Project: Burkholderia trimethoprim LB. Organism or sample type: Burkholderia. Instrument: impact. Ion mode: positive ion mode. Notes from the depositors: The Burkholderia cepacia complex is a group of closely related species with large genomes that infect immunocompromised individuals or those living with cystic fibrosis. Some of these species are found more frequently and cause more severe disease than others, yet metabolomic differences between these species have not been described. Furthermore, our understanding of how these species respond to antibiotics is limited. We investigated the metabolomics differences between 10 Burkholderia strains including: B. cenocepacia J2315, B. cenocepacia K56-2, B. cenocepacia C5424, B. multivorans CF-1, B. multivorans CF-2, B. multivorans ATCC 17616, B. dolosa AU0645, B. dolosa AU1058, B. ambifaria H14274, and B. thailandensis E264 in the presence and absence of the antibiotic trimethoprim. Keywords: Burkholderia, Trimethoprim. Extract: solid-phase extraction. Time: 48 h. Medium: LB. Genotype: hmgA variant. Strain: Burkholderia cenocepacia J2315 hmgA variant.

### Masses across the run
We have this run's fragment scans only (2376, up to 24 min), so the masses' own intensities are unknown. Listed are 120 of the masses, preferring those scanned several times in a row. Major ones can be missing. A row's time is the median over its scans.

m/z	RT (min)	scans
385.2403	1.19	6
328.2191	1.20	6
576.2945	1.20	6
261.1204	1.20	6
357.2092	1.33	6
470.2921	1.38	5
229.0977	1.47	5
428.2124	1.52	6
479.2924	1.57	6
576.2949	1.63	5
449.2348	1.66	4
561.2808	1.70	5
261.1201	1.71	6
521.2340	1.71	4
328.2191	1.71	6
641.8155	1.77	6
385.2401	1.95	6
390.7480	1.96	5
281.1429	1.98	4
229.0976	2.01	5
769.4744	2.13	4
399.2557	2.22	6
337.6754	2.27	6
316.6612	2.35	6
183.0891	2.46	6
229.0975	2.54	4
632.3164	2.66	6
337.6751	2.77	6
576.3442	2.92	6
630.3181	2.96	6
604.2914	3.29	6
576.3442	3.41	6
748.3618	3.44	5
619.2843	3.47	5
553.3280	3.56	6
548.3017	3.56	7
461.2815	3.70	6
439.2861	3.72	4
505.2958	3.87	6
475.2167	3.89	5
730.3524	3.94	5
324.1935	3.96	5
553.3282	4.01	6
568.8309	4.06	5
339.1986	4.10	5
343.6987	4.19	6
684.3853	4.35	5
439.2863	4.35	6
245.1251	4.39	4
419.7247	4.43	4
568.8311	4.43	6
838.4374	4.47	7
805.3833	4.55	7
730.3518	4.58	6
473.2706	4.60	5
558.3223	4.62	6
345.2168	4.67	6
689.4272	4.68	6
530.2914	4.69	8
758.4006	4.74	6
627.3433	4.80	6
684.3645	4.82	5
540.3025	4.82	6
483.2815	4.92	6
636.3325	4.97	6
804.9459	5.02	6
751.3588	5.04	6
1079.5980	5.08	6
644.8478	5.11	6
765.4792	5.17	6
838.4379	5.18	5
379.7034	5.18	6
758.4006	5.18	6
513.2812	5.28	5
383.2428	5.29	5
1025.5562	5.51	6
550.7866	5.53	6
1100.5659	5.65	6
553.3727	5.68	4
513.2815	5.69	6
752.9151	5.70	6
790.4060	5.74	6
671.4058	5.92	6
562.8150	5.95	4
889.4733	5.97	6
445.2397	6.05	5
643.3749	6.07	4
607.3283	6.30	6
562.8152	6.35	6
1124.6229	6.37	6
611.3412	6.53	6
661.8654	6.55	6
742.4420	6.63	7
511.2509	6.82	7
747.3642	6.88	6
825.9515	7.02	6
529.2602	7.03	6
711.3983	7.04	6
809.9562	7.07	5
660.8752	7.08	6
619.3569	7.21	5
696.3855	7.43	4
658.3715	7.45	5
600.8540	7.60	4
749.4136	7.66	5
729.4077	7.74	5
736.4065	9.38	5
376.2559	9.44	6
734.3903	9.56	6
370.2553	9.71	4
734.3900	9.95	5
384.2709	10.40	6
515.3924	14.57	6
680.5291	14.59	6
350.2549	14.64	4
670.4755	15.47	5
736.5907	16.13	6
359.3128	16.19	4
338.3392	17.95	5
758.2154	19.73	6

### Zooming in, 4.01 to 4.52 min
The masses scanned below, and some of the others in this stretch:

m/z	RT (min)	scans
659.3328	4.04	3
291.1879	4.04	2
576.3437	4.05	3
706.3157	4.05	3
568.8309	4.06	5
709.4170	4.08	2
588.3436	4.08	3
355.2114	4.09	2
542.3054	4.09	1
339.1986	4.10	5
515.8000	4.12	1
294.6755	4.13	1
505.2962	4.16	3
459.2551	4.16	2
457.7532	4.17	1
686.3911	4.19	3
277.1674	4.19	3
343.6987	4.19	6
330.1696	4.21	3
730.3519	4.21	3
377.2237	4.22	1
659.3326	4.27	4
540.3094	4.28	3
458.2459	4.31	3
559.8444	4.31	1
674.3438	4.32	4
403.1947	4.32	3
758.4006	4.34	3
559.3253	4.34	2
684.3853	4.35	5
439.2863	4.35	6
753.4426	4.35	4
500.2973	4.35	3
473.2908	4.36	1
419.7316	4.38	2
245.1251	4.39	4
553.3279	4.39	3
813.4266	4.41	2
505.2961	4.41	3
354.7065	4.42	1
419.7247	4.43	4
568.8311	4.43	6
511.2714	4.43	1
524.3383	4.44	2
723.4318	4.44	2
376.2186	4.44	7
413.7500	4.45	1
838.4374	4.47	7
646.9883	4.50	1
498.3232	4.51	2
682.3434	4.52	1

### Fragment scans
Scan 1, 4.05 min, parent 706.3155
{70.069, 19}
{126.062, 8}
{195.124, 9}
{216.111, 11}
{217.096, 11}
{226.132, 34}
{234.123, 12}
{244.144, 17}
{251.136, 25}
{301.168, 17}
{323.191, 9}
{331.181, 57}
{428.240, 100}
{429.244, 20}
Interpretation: Ion formula probably C32H48N7O9S+. A better scan would help confirm this.
Annotated peaks: 217.096: C12H13N2O2+ | 234.123: C12H16N3O2+ | 244.144: C14H18N3O+

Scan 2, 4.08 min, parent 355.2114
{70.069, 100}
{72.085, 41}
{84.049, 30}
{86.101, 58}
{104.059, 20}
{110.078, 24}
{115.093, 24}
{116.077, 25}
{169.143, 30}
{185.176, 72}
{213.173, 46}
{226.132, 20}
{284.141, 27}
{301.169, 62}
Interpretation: Ion formula probably C18H28N4NaO2+. Another ion of the same compound would help confirm this. Much of the strong signal is not assigned to this ion.

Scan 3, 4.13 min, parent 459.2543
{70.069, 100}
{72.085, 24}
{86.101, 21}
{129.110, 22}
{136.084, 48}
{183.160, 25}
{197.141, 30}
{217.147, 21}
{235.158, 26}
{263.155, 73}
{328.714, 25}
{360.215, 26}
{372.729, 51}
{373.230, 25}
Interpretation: Ion formula probably C22H32N7O4+. The selected precursor is its M+1 isotope peak.

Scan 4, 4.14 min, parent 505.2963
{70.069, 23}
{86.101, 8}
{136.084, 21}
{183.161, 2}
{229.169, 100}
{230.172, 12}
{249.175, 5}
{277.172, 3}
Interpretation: Likely formula C26H40N4O6 ([M+H]+, ion C26H41N4O6+). A better scan would help confirm this.

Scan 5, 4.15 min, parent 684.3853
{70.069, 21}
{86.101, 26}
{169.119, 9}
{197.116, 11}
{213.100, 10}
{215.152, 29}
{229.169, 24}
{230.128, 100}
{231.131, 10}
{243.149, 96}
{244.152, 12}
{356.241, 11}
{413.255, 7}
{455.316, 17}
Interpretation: Likely formula C31H53N7O10 ([M+H]+, ion C31H54N7O10+). Class: Carboxylic acids and derivatives. A better scan would help confirm this.
Annotated peaks: 169.119: C6H13N6+ | 230.128: C13H16N3O+ | 243.149: C15H19N2O+

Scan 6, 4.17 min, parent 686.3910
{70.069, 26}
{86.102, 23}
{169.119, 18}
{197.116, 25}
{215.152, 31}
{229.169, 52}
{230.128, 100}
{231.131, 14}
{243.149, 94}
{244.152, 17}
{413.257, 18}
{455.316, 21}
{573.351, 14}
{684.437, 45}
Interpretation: Tentatively CCC(C)C(NC(=O)C1CCCN1C(=O)C(Cc1ccccc1)NC(=O)C1CCCN1C(=O)CNC(=O)C(N)CCCNC(=N)N)C(=O)O or a related isomer (C33H51N9O7, [M+H]+). A better scan would help confirm this.
Structure candidates for C33H51N9O7 [M+H]+, most likely first: CCC(C)C(NC(=O)C1CCCN1C(=O)C(Cc1ccccc1)NC(=O)C1CCCN1C(=O)CNC(=O)C(N)CCCNC(=N)N)C(=O)O (34%) | none of these (66%)
Annotated peaks: 169.119: C6H13N6+ | 215.152: C14H19N2+ | 230.128: C13H16N3O+ | 243.149: C15H19N2O+

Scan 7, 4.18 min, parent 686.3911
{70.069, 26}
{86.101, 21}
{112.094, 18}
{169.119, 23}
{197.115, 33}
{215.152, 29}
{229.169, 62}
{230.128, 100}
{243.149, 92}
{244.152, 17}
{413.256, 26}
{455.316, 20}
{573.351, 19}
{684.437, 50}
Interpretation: Ion formula probably C33H52N9O7+. A better scan would help confirm this.
Structure candidates for C33H51N9O7 [M+H]+, most likely first: CCC(C)C(NC(=O)C1CCCN1C(=O)C(Cc1ccccc1)NC(=O)C1CCCN1C(=O)CNC(=O)C(N)CCCNC(=N)N)C(=O)O (25%) | none of these (75%)
Annotated peaks: 169.119: C6H13N6+ | 215.152: C14H19N2+ | 230.128: C13H16N3O+ | 243.149: C15H19N2O+

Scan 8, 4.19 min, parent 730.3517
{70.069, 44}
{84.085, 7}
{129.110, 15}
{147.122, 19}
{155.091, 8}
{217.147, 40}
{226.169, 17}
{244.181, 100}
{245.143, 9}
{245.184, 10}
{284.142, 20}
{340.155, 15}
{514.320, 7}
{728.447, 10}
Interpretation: Appears at about the same time as scan 6, and together they fit one molecule, C33H51N9O7, as [M+H]+ there and [M+2Na-H]+ here. Going by this scan only: Ion formula probably C35H52N7O8S+. A better scan would help confirm this.
Annotated peaks: 217.147: C9H21N4S+ | 244.181: C15H22N3+ | 245.143: C10H21N4OS+

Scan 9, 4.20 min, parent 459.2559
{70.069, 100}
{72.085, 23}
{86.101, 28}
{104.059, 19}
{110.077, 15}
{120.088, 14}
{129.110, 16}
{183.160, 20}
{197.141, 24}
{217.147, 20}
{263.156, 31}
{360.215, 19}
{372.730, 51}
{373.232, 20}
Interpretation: Ion formula probably C24H35N4O5+. A better scan would help confirm this.

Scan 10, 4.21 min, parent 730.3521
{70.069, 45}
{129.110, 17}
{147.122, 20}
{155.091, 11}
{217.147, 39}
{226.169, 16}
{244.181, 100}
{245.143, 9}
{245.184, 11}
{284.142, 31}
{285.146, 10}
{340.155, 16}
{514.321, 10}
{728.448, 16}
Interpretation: Appears at about the same time as scan 6, and together they fit one molecule, C33H51N9O7, as [M+H]+ there and [M+2Na-H]+ here. Without that clue: Likely formula C35H51N7O8S ([M+H]+, ion C35H52N7O8S+). A better scan would help confirm this.
Annotated peaks: 217.147: C9H21N4S+ | 244.181: C15H22N3+ | 245.143: C10H21N4OS+

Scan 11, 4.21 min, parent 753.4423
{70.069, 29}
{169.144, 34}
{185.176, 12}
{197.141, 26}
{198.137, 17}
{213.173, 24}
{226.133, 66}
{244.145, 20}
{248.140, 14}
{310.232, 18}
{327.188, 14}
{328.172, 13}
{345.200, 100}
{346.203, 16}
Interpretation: Likely formula C35H60N8O10 ([M+H]+, ion C35H61N8O10+). A better scan would help confirm this.
Annotated peaks: 169.144: C8H17N4+ | 185.176: C9H21N4+ | 226.133: C14H16N3+ | 244.145: C14H18N3O+

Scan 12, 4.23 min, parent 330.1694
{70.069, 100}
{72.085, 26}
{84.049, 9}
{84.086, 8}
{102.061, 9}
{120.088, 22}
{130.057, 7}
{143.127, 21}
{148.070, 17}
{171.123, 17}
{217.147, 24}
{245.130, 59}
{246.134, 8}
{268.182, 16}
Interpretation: Ion formula probably C19H24NO4+. Much of the strong signal is not assigned to this ion.

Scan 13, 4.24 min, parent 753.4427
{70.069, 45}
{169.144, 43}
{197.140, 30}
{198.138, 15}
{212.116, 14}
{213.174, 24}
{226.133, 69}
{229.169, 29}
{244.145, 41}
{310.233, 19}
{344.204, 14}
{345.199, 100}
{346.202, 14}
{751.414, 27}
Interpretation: Ion formula probably C35H61N8O10+. A better scan would help confirm this.
Annotated peaks: 169.144: C8H17N4+ | 197.140: C9H17N4O+ | 226.133: C14H16N3+ | 244.145: C14H18N3O+

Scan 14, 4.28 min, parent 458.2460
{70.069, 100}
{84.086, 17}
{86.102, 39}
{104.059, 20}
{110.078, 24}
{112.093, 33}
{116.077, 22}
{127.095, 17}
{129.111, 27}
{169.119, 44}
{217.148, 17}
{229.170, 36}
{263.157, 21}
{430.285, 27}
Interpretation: Ion formula probably C22H32N7O4+. A better scan would help confirm this.

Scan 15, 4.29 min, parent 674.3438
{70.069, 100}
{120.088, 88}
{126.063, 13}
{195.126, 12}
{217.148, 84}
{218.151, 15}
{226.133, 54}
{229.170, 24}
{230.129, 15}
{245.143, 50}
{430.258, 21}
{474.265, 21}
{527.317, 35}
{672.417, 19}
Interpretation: Ion formula probably C32H48N7O9+. A better scan would help confirm this.
Annotated peaks: 226.133: C14H16N3+ | 230.129: C13H16N3O+

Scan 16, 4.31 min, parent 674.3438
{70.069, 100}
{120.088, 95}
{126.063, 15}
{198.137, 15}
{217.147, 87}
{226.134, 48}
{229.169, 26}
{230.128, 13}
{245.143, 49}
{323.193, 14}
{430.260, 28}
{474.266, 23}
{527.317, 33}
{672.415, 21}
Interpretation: Ion formula probably C32H48N7O9+. A better scan would help confirm this.
Annotated peaks: 226.134: C14H16N3+ | 230.128: C13H16N3O+ | 323.193: C12H27N4O6+

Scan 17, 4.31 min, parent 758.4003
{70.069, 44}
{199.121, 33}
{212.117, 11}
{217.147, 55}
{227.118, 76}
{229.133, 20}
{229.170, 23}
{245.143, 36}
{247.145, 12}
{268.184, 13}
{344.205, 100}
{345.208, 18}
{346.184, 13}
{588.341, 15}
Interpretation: Ion formula probably C37H56N7O10+. A better scan would help confirm this.
Annotated peaks: 212.117: C13H14N3+ | 227.118: C14H15N2O+ | 229.133: C14H17N2O+ | 247.145: C14H19N2O2+

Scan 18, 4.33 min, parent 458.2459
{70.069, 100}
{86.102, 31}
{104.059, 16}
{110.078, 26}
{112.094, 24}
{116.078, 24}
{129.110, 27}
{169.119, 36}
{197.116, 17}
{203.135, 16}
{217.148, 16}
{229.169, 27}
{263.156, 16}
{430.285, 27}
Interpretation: Ion formula probably C22H32N7O4+. A better scan would help confirm this.

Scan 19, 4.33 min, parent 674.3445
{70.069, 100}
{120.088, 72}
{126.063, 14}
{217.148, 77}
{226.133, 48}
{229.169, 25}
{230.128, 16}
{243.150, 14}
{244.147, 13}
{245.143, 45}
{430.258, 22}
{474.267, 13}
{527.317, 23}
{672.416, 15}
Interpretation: Ion formula probably C32H48N7O9+. A better scan would help confirm this.
Structure candidates for C32H47N7O9 [M+H]+, most likely first: CC(C)C(NC(=O)C(CO)NC(=O)C(CCC(N)=O)NC(=O)C1CCCN1C(=O)C1CCCN1C(=O)C(N)Cc1ccccc1)C(=O)O (48%) | none of these (52%)
Annotated peaks: 226.133: C14H16N3+ | 230.128: C13H16N3O+ | 243.150: C15H19N2O+

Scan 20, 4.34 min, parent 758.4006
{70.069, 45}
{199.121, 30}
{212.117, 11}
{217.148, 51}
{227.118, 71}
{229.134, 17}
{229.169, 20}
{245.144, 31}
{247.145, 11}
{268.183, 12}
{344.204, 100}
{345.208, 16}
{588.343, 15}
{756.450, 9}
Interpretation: Ion formula probably C37H56N7O10+. A better scan would help confirm this.
Annotated peaks: 212.117: C13H14N3+ | 227.118: C14H15N2O+ | 229.134: C14H17N2O+ | 247.145: C14H19N2O2+

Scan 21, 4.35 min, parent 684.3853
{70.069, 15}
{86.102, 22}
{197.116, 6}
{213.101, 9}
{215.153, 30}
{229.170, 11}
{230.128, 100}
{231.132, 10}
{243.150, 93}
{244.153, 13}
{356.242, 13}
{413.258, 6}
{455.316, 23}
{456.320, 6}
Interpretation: Likely formula C31H53N7O10 ([M+H]+, ion C31H54N7O10+). A better scan would help confirm this.
Annotated peaks: 213.101: C13H13N2O+ | 215.153: C14H19N2+ | 230.128: C13H16N3O+ | 243.150: C15H19N2O+

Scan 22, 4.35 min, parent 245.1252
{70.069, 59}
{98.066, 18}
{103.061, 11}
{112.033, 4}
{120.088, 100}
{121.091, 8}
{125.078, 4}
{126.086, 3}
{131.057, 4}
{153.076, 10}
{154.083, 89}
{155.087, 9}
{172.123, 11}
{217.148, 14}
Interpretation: Composition C9H17N4O4+; not identified further. Possibly formed in the source.
Annotated peaks: 153.076: C6H9N4O+ loss of C3H8O3 | 154.083: C3H12N3O4+ loss of C6H5N

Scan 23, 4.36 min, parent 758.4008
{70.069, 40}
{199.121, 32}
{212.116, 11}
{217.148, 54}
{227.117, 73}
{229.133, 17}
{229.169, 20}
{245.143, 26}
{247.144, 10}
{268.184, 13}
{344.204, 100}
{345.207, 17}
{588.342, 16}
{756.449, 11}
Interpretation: Ion formula probably C37H56N7O10+. A better scan would help confirm this.
Annotated peaks: 212.116: C13H14N3+ | 227.117: C14H15N2O+ | 229.133: C14H17N2O+ | 247.144: C14H19N2O2+

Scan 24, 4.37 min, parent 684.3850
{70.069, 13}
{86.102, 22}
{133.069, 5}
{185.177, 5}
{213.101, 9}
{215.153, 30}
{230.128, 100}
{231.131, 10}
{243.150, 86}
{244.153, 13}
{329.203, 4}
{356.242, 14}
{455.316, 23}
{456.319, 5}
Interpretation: Likely formula C31H53N7O10 ([M+H]+, ion C31H54N7O10+). A better scan would help confirm this.
Annotated peaks: 185.177: C9H21N4+ | 215.153: C14H19N2+ | 230.128: C13H16N3O+ | 243.150: C15H19N2O+

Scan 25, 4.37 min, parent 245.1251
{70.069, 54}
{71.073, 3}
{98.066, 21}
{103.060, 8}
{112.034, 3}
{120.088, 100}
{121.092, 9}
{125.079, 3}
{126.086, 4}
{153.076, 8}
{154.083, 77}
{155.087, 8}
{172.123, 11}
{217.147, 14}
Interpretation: Ion formula probably C9H17N4O4+. Possibly formed in the source.
Annotated peaks: 153.076: C6H9N4O+ loss of C3H8O3 | 154.083: C3H12N3O4+ loss of C6H5N

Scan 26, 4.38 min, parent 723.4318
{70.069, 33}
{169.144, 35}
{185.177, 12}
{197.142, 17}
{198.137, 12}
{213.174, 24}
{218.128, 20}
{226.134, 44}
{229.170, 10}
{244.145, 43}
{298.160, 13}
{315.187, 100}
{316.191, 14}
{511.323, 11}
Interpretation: Likely formula C34H58N8O9 ([M+H]+, ion C34H59N8O9+). A better scan would help confirm this.
Annotated peaks: 169.144: C8H17N4+ | 218.128: C12H16N3O+ | 226.134: C14H16N3+ | 244.145: C14H18N3O+

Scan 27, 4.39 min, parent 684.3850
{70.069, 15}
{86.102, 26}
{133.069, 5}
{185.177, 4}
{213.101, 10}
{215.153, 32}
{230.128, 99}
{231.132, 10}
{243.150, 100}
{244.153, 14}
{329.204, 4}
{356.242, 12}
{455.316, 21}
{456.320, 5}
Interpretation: Ion formula probably C31H54N7O10+. A better scan would help confirm this.
Annotated peaks: 185.177: C9H21N4+ | 215.153: C14H19N2+ | 230.128: C13H16N3O+ | 243.150: C15H19N2O+

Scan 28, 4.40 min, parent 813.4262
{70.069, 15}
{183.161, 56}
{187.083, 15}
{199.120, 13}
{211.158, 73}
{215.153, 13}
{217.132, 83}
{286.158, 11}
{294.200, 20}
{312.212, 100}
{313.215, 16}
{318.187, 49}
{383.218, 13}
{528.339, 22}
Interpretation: Ion formula probably C36H61N8O13+. A better scan would help confirm this.
Annotated peaks: 187.083: C6H11N4O3+ | 215.153: C14H19N2+ | 217.132: C13H17N2O+ | 294.200: C12H28N3O5+

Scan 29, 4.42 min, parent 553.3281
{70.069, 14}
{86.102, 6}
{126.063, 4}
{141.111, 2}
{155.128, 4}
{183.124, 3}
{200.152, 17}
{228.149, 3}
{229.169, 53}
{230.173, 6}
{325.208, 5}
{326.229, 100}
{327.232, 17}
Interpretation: Likely formula C26H44N6O7 ([M+H]+, ion C26H45N6O7+). Class: Polypeptides. A better scan would help confirm this.
Annotated peaks: 325.208: C12H29N4O6+ | 326.229: C13H32N3O6+

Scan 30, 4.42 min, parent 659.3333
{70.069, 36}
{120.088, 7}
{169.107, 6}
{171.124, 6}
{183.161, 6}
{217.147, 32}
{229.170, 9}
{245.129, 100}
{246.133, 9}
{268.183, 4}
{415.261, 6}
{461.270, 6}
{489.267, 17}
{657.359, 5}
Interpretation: Ion formula probably C32H47N6O9+. A better scan would help confirm this.
Structure candidates for C32H46N6O9 [M+H]+, most likely first: CC(NC(=O)C(N)C(C)C)C(=O)N1CCCC1C(=O)NC(Cc1ccccc1)C(=O)N1CCCC1C(=O)NC(CCC(=O)O)C(=O)O (39%) | none of these (61%)
Annotated peaks: 169.107: C7H13N4O+ | 171.124: C7H15N4O+ | 245.129: C14H17N2O2+

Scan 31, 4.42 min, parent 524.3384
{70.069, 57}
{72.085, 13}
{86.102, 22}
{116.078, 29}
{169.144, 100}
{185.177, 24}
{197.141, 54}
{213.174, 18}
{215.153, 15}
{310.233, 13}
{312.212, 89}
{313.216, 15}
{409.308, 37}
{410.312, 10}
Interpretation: Ion formula probably C26H46N5O6+. A better scan would help confirm this.
Annotated peaks: 169.144: C8H17N4+ | 185.177: C9H21N4+ | 215.153: C14H19N2+ | 310.233: C13H32N3O5+ | 312.212: C12H30N3O6+ | 409.308: C23H41N2O4+

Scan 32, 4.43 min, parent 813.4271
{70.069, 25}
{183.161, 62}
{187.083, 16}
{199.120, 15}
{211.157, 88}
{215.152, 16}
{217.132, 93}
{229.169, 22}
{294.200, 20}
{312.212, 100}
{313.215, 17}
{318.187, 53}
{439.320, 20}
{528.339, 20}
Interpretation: Likely formula C36H60N8O13 ([M+H]+, ion C36H61N8O13+). A better scan would help confirm this.
Annotated peaks: 187.083: C6H11N4O3+ | 217.132: C13H17N2O+ | 294.200: C12H28N3O5+

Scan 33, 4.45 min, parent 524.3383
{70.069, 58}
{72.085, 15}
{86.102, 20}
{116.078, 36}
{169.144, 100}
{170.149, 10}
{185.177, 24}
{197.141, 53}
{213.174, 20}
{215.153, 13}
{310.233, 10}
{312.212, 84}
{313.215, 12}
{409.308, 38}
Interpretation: Ion formula probably C26H46N5O6+. A better scan would help confirm this.
Annotated peaks: 169.144: C8H17N4+ | 185.177: C9H21N4+ | 215.153: C14H19N2+ | 310.233: C13H32N3O5+ | 312.212: C12H30N3O6+ | 409.308: C23H41N2O4+

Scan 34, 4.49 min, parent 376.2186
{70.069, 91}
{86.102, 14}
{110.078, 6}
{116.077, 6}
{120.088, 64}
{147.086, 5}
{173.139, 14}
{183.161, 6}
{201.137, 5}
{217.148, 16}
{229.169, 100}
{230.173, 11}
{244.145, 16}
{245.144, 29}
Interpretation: Ion formula probably C15H30N5O6+. Possibly formed in the source.

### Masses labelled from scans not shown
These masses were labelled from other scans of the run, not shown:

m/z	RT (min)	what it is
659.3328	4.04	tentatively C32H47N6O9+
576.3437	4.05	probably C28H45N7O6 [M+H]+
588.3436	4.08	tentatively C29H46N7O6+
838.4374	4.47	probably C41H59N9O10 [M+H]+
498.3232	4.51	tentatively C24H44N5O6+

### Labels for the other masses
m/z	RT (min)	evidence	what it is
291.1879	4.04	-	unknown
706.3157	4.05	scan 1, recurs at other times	tentatively C32H48N7O9S+ (perhaps background, or a peak's tail)
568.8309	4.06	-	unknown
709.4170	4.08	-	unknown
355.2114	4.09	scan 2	tentatively C18H28N4NaO2+ (the spectrum may be mixed)
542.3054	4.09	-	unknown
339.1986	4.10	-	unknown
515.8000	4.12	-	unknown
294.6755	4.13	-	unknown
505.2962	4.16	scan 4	probably C26H40N4O6 [M+H]+
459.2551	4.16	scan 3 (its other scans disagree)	perhaps an isotope peak of C22H32N7O4+
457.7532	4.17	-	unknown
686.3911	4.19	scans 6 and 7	tentatively CCC(C)C(NC(=O)C1CCCN1C(=O)C(Cc1ccccc1)NC(=O)C1CCCN1C(=O)CNC(=O)C(N)CCCNC(=N)N)C(=O)O or an isomer, C33H51N9O7 [M+H]+
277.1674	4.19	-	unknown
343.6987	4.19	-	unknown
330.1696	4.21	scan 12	tentatively C19H24NO4+ (the spectrum may be mixed)
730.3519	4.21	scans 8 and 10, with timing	probably C35H51N7O8S [M+H]+, though it may just be [M+2Na-H]+ of the molecule that gives 686.3911 (C33H51N9O7)
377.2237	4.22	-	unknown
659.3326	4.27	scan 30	tentatively C32H47N6O9+
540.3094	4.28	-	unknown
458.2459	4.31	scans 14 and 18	tentatively C22H32N7O4+
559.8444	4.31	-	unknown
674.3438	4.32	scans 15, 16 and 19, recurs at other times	tentatively C32H48N7O9+ (perhaps background, or a peak's tail)
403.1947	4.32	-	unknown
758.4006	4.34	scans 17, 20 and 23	tentatively C37H56N7O10+
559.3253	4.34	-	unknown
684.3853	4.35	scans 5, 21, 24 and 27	probably C31H53N7O10 [M+H]+
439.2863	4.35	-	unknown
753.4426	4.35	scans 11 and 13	probably C35H60N8O10 [M+H]+
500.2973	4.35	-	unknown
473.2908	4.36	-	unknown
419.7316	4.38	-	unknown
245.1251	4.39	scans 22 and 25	probably C9H17N4O4+
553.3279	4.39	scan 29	probably C26H44N6O7 [M+H]+
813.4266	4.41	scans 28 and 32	probably C36H60N8O13 [M+H]+
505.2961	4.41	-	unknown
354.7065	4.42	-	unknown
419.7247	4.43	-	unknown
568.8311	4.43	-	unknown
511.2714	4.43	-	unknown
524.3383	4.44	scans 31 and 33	tentatively C26H46N5O6+
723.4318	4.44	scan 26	probably C34H58N8O9 [M+H]+
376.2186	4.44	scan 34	tentatively C15H30N5O6+
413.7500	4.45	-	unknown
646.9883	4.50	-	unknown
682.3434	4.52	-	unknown